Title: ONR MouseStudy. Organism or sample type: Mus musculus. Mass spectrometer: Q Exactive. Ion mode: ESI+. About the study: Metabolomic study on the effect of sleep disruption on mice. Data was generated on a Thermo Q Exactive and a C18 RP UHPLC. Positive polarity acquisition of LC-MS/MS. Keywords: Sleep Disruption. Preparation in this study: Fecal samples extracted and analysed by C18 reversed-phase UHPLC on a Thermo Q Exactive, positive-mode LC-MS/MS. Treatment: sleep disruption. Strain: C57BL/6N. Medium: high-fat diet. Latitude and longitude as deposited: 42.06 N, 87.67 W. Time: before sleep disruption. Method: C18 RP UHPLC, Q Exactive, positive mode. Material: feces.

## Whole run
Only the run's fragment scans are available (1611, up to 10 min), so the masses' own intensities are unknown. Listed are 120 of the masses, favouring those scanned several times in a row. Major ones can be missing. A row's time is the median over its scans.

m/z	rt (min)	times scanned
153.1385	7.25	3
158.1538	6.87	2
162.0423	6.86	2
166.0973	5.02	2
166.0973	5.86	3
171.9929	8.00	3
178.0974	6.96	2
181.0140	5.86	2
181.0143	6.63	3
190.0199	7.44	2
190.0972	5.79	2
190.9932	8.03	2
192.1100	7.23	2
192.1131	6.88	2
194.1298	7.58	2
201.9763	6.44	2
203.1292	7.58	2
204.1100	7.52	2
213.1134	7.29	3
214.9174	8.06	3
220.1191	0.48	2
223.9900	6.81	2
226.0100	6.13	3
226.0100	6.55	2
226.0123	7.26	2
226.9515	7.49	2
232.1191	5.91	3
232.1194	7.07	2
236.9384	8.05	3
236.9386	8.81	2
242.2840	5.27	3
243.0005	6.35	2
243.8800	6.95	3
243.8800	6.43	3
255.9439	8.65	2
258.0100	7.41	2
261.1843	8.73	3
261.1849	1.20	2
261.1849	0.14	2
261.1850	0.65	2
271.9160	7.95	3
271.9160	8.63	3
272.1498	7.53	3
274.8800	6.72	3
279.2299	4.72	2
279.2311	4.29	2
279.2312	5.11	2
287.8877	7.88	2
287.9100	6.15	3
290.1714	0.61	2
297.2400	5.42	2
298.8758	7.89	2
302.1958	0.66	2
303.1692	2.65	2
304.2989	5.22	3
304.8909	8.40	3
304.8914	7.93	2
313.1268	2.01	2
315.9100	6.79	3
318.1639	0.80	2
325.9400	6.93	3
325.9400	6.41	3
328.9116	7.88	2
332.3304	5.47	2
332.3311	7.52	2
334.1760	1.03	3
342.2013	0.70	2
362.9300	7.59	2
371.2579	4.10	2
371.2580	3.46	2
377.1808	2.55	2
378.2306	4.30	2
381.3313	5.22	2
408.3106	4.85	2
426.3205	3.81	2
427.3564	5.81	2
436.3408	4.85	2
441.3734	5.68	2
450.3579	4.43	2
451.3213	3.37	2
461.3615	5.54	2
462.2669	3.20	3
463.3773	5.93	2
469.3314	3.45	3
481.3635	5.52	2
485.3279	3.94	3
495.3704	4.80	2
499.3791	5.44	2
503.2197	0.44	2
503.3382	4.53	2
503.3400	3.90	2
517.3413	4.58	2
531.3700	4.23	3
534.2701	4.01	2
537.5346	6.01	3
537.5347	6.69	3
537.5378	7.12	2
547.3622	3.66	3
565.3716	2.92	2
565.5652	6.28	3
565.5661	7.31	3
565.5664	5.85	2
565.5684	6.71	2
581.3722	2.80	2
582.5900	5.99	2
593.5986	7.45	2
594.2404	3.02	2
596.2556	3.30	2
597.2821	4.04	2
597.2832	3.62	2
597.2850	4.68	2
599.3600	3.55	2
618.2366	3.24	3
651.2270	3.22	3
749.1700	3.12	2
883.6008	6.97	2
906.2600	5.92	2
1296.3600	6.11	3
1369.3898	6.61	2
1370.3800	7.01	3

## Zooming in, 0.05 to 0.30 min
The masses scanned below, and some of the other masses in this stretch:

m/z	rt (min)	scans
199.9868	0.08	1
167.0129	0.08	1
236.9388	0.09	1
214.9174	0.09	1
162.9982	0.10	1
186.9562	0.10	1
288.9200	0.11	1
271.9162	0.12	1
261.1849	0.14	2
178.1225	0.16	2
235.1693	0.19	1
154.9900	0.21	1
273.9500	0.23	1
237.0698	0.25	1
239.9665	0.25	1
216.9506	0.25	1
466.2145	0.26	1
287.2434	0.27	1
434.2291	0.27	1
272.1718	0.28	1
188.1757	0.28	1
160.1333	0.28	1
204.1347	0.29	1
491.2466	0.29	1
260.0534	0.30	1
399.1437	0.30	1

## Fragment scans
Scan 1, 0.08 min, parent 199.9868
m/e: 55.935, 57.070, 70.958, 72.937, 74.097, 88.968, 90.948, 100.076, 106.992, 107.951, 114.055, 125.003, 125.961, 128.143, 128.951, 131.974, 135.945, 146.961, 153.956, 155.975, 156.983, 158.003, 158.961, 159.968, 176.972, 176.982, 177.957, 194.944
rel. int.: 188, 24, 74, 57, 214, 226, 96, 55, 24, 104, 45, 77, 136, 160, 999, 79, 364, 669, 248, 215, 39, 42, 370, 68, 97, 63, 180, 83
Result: Likely inorganic or metal-containing ion. (p = 0.80)

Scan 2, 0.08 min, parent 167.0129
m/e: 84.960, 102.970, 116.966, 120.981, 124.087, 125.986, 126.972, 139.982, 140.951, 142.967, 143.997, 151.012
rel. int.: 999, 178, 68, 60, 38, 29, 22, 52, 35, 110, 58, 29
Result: Probably not a sample metabolite as such: calcium adduct ion, CaC5H7N2O2+. (p = 0.86)

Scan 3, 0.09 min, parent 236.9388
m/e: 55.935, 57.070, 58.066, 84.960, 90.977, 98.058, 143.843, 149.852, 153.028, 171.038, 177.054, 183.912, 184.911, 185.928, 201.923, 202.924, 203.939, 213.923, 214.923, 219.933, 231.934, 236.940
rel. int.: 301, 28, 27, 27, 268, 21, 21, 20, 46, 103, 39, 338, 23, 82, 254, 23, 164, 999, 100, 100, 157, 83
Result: Likely inorganic or metal-containing ion. (p = 0.80)

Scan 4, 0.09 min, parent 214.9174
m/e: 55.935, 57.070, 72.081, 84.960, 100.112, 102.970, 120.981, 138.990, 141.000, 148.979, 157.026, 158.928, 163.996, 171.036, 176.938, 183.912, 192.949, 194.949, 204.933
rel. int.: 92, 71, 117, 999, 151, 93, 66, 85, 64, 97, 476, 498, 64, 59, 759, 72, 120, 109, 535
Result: Likely inorganic or metal-containing ion. (p = 0.80)

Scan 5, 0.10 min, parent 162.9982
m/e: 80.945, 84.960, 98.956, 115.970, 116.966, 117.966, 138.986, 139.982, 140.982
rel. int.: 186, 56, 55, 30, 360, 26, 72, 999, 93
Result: Likely inorganic or metal-containing ion. (p = 0.80)

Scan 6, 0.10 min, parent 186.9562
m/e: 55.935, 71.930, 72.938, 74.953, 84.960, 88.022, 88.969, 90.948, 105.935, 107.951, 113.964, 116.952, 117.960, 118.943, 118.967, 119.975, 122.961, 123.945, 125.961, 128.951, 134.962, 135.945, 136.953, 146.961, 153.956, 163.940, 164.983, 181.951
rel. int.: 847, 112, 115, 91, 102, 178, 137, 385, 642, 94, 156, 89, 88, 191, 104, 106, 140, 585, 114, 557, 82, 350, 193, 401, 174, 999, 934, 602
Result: Likely inorganic or metal-containing ion. (p = 0.80)

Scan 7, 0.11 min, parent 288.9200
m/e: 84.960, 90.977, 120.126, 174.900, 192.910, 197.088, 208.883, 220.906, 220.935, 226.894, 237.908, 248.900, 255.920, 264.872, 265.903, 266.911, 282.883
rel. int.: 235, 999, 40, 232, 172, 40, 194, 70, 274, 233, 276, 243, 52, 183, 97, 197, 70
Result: Likely inorganic or metal-containing ion. (p = 0.80)

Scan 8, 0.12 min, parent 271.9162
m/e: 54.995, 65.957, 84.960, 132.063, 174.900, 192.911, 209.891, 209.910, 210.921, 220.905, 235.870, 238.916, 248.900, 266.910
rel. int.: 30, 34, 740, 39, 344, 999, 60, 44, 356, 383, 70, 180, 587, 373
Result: Likely inorganic or metal-containing ion. (p = 0.80)

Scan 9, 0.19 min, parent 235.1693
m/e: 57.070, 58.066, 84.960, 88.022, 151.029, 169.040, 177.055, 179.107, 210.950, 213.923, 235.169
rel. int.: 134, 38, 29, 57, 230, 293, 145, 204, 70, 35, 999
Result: Ion formula C15H23O2+; adduct and structure open.

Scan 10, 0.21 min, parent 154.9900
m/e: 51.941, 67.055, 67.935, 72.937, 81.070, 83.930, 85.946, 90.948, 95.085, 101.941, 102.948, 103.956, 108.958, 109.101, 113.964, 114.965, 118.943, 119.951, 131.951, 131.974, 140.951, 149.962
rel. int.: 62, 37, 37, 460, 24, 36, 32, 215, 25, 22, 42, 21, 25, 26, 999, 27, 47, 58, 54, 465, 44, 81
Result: Likely inorganic or metal-containing ion. (p = 0.80)

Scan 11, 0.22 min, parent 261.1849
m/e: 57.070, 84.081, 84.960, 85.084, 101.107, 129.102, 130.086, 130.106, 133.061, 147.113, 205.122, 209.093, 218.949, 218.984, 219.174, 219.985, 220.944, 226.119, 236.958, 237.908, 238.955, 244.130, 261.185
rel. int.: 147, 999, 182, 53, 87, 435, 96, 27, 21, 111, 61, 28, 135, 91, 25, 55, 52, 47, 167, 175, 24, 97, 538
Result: Fragments with one fitting formula: 101.107 C5H13N2+, 84.081 C5H10N+, 57.070 C4H9+. No confident formula. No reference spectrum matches.

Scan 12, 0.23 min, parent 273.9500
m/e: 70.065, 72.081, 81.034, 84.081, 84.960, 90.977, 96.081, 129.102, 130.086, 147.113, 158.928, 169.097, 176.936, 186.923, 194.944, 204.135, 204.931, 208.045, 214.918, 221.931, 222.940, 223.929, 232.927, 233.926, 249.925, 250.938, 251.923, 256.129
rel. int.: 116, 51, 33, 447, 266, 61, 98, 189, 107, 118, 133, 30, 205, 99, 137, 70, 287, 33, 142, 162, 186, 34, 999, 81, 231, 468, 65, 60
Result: Likely inorganic or metal-containing ion. (p = 0.80)

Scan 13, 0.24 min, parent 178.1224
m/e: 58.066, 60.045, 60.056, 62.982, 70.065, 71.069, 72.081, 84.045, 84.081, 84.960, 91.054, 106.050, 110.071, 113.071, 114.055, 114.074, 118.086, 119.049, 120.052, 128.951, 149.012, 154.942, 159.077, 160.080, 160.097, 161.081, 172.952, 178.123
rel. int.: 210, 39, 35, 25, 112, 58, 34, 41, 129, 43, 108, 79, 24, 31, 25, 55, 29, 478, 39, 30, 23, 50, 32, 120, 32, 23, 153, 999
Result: Ion C11H16NO+, likely [M+H]+ of C11H15NO; structure open. (p = 0.85).
Peaks: 178.123 precursor; 119.049 C8H7O+ (loss of C3H9N); 91.054 C7H7+ (loss of C4H9NO); 84.081 C5H10N+ (loss of C6H6O); 84.045 C4H6NO+ (loss of C7H10); 72.081 C4H10N+; 70.065 C4H8N+; 60.045 C2H6NO+; 58.066 C3H8N+

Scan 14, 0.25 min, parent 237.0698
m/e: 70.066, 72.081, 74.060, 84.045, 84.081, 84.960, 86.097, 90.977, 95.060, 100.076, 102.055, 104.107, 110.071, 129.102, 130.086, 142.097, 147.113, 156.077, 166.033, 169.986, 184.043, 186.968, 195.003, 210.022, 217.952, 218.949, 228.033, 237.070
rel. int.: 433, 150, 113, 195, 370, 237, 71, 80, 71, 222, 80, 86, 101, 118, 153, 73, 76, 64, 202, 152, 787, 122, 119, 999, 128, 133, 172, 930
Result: Fragments with one fitting formula: 102.055 C4H8NO2+, 95.060 C5H7N2+, 84.081 C5H10N+, 84.045 C4H6NO+, 72.081 C4H10N+, 70.066 C4H8N+. No confident formula. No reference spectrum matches.

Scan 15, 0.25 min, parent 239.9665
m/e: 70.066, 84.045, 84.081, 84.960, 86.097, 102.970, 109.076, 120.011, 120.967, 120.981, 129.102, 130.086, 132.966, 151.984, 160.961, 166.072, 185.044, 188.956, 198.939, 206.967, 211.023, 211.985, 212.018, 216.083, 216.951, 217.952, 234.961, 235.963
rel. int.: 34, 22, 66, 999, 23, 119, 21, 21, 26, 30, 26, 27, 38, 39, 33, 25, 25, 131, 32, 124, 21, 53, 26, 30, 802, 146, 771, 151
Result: Likely inorganic or metal-containing ion. (p = 0.80)

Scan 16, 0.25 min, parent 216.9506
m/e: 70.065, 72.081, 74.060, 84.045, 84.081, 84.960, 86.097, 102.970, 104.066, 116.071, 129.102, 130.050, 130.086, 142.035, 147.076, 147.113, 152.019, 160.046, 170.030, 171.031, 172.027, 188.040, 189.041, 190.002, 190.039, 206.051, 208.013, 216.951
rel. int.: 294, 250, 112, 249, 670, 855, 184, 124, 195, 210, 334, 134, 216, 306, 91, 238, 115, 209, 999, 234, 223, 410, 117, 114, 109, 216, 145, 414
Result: No confident formula. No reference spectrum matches.

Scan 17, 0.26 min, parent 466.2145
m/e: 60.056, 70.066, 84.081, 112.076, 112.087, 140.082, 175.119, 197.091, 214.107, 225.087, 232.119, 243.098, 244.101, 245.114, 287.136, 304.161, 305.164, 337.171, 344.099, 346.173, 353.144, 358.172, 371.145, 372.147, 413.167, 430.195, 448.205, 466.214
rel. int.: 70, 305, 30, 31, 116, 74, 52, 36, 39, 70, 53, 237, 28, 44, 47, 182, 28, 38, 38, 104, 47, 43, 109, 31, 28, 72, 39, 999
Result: Ion C17H32N5O10+, likely [M+H]+ of C17H31N5O10; structure open. (p = 0.87).
Structure candidates for C17H31N5O10 [M+H]+, most likely first: N=C(N)NCCCC(NCC(=O)C(O)C(O)C(O)CO)C(=O)NC(CCC(=O)O)C(=O)O (in silico), p=0.10; NC(N)=NCCCC(NCC1(O)OCC(O)C(O)C1O)C(=O)NC(CCC(=O)O)C(=O)O (in silico), p=0.07; something else, p=0.83
Peaks: 466.214 precursor; 448.205 C17H30N5O9+ (loss of H2O); 430.195 C17H28N5O8+ (loss of 2 H2O); 413.167 C17H25N4O8+ (loss of 2 H2O + NH3); 371.145 C16H23N2O8+; 344.099 C14H18NO9+; 337.171 C12H25N4O7+; 304.161 C11H22N5O5+; 245.114 C10H17N2O5+; 243.098 C10H15N2O5+; 225.087 C10H13N2O4+; 197.091 C9H13N2O3+; 175.119 C6H15N4O2+; 140.082 C6H10N3O+; 112.087 C5H10N3+; 112.076 C6H10NO+; 84.081 C5H10N+; 70.066 C4H8N+

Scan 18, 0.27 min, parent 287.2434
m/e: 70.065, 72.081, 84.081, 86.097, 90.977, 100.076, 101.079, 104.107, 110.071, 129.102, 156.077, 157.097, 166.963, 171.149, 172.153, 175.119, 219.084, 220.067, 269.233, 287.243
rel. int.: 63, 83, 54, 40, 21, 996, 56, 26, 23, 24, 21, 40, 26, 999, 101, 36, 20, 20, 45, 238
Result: Likely N1,N12-Diacetylspermine, CC(=O)NCCCNCCCCNCCCNC(C)=O (C14H30N4O2, [M+H]+). (p = 0.72). Likely class: Carboximidic acids and derivatives.
Structure candidates for C14H30N4O2 [M+H]+, most likely first: N1,N12-Diacetylspermine, CC(=O)NCCCNCCCCNCCCNC(C)=O, p=0.72; something else, p=0.28
Peaks: 287.243 precursor; 269.233 C14H29N4O+ (loss of H2O); 171.149 C9H19N2O+ (piece *CCCCNCCCNC(C)=O); 100.076 C5H10NO+ (piece *CCCNC(C)=O); 86.097 C5H12N+; 84.081 C5H10N+; 72.081 C4H10N+; 70.065 C4H8N+

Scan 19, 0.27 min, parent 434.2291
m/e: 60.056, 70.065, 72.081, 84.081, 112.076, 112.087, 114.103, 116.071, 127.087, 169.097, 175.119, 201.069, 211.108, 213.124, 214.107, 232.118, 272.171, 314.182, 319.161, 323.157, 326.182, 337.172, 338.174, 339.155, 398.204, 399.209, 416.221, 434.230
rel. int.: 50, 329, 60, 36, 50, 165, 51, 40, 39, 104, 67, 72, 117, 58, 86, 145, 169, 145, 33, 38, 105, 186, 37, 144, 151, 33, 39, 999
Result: Precursor loses H2O to 416.221. Fragments with one fitting formula: 116.071 C5H10NO2+, 84.081 C5H10N+, 72.081 C4H10N+, 70.065 C4H8N+. No confident formula. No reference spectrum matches.

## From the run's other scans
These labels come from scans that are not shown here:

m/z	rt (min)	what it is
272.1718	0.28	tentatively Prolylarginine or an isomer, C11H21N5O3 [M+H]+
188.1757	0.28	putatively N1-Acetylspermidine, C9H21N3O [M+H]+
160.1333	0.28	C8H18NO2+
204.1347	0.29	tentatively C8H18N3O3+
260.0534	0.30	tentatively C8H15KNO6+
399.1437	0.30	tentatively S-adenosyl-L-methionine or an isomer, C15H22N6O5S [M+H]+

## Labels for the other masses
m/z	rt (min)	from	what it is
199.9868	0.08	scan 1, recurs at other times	probably an inorganic or metal-containing ion (perhaps background, or a peak's tail)
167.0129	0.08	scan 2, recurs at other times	probably a calcium adduct ion (perhaps background, or a peak's tail)
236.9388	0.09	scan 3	probably an inorganic or metal-containing ion
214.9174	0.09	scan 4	probably an inorganic or metal-containing ion
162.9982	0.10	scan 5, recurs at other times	probably an inorganic or metal-containing ion (perhaps background, or a peak's tail)
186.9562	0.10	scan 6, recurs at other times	probably an inorganic or metal-containing ion (perhaps background, or a peak's tail)
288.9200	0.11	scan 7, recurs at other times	probably an inorganic or metal-containing ion (perhaps background, or a peak's tail)
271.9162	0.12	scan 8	probably an inorganic or metal-containing ion
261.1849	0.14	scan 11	not assigned
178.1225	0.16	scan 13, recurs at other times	probably C11H15NO [M+H]+ (perhaps background, or a peak's tail)
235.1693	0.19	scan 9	probably C15H23O2+
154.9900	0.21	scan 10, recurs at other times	probably an inorganic or metal-containing ion (perhaps background, or a peak's tail)
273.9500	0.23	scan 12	probably an inorganic or metal-containing ion
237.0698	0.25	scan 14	not assigned
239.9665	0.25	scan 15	probably an inorganic or metal-containing ion
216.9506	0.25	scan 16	not assigned
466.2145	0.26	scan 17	probably C17H31N5O10 [M+H]+
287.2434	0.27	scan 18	likely N1,N12-Diacetylspermine, C14H30N4O2 [M+H]+
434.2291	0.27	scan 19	not assigned
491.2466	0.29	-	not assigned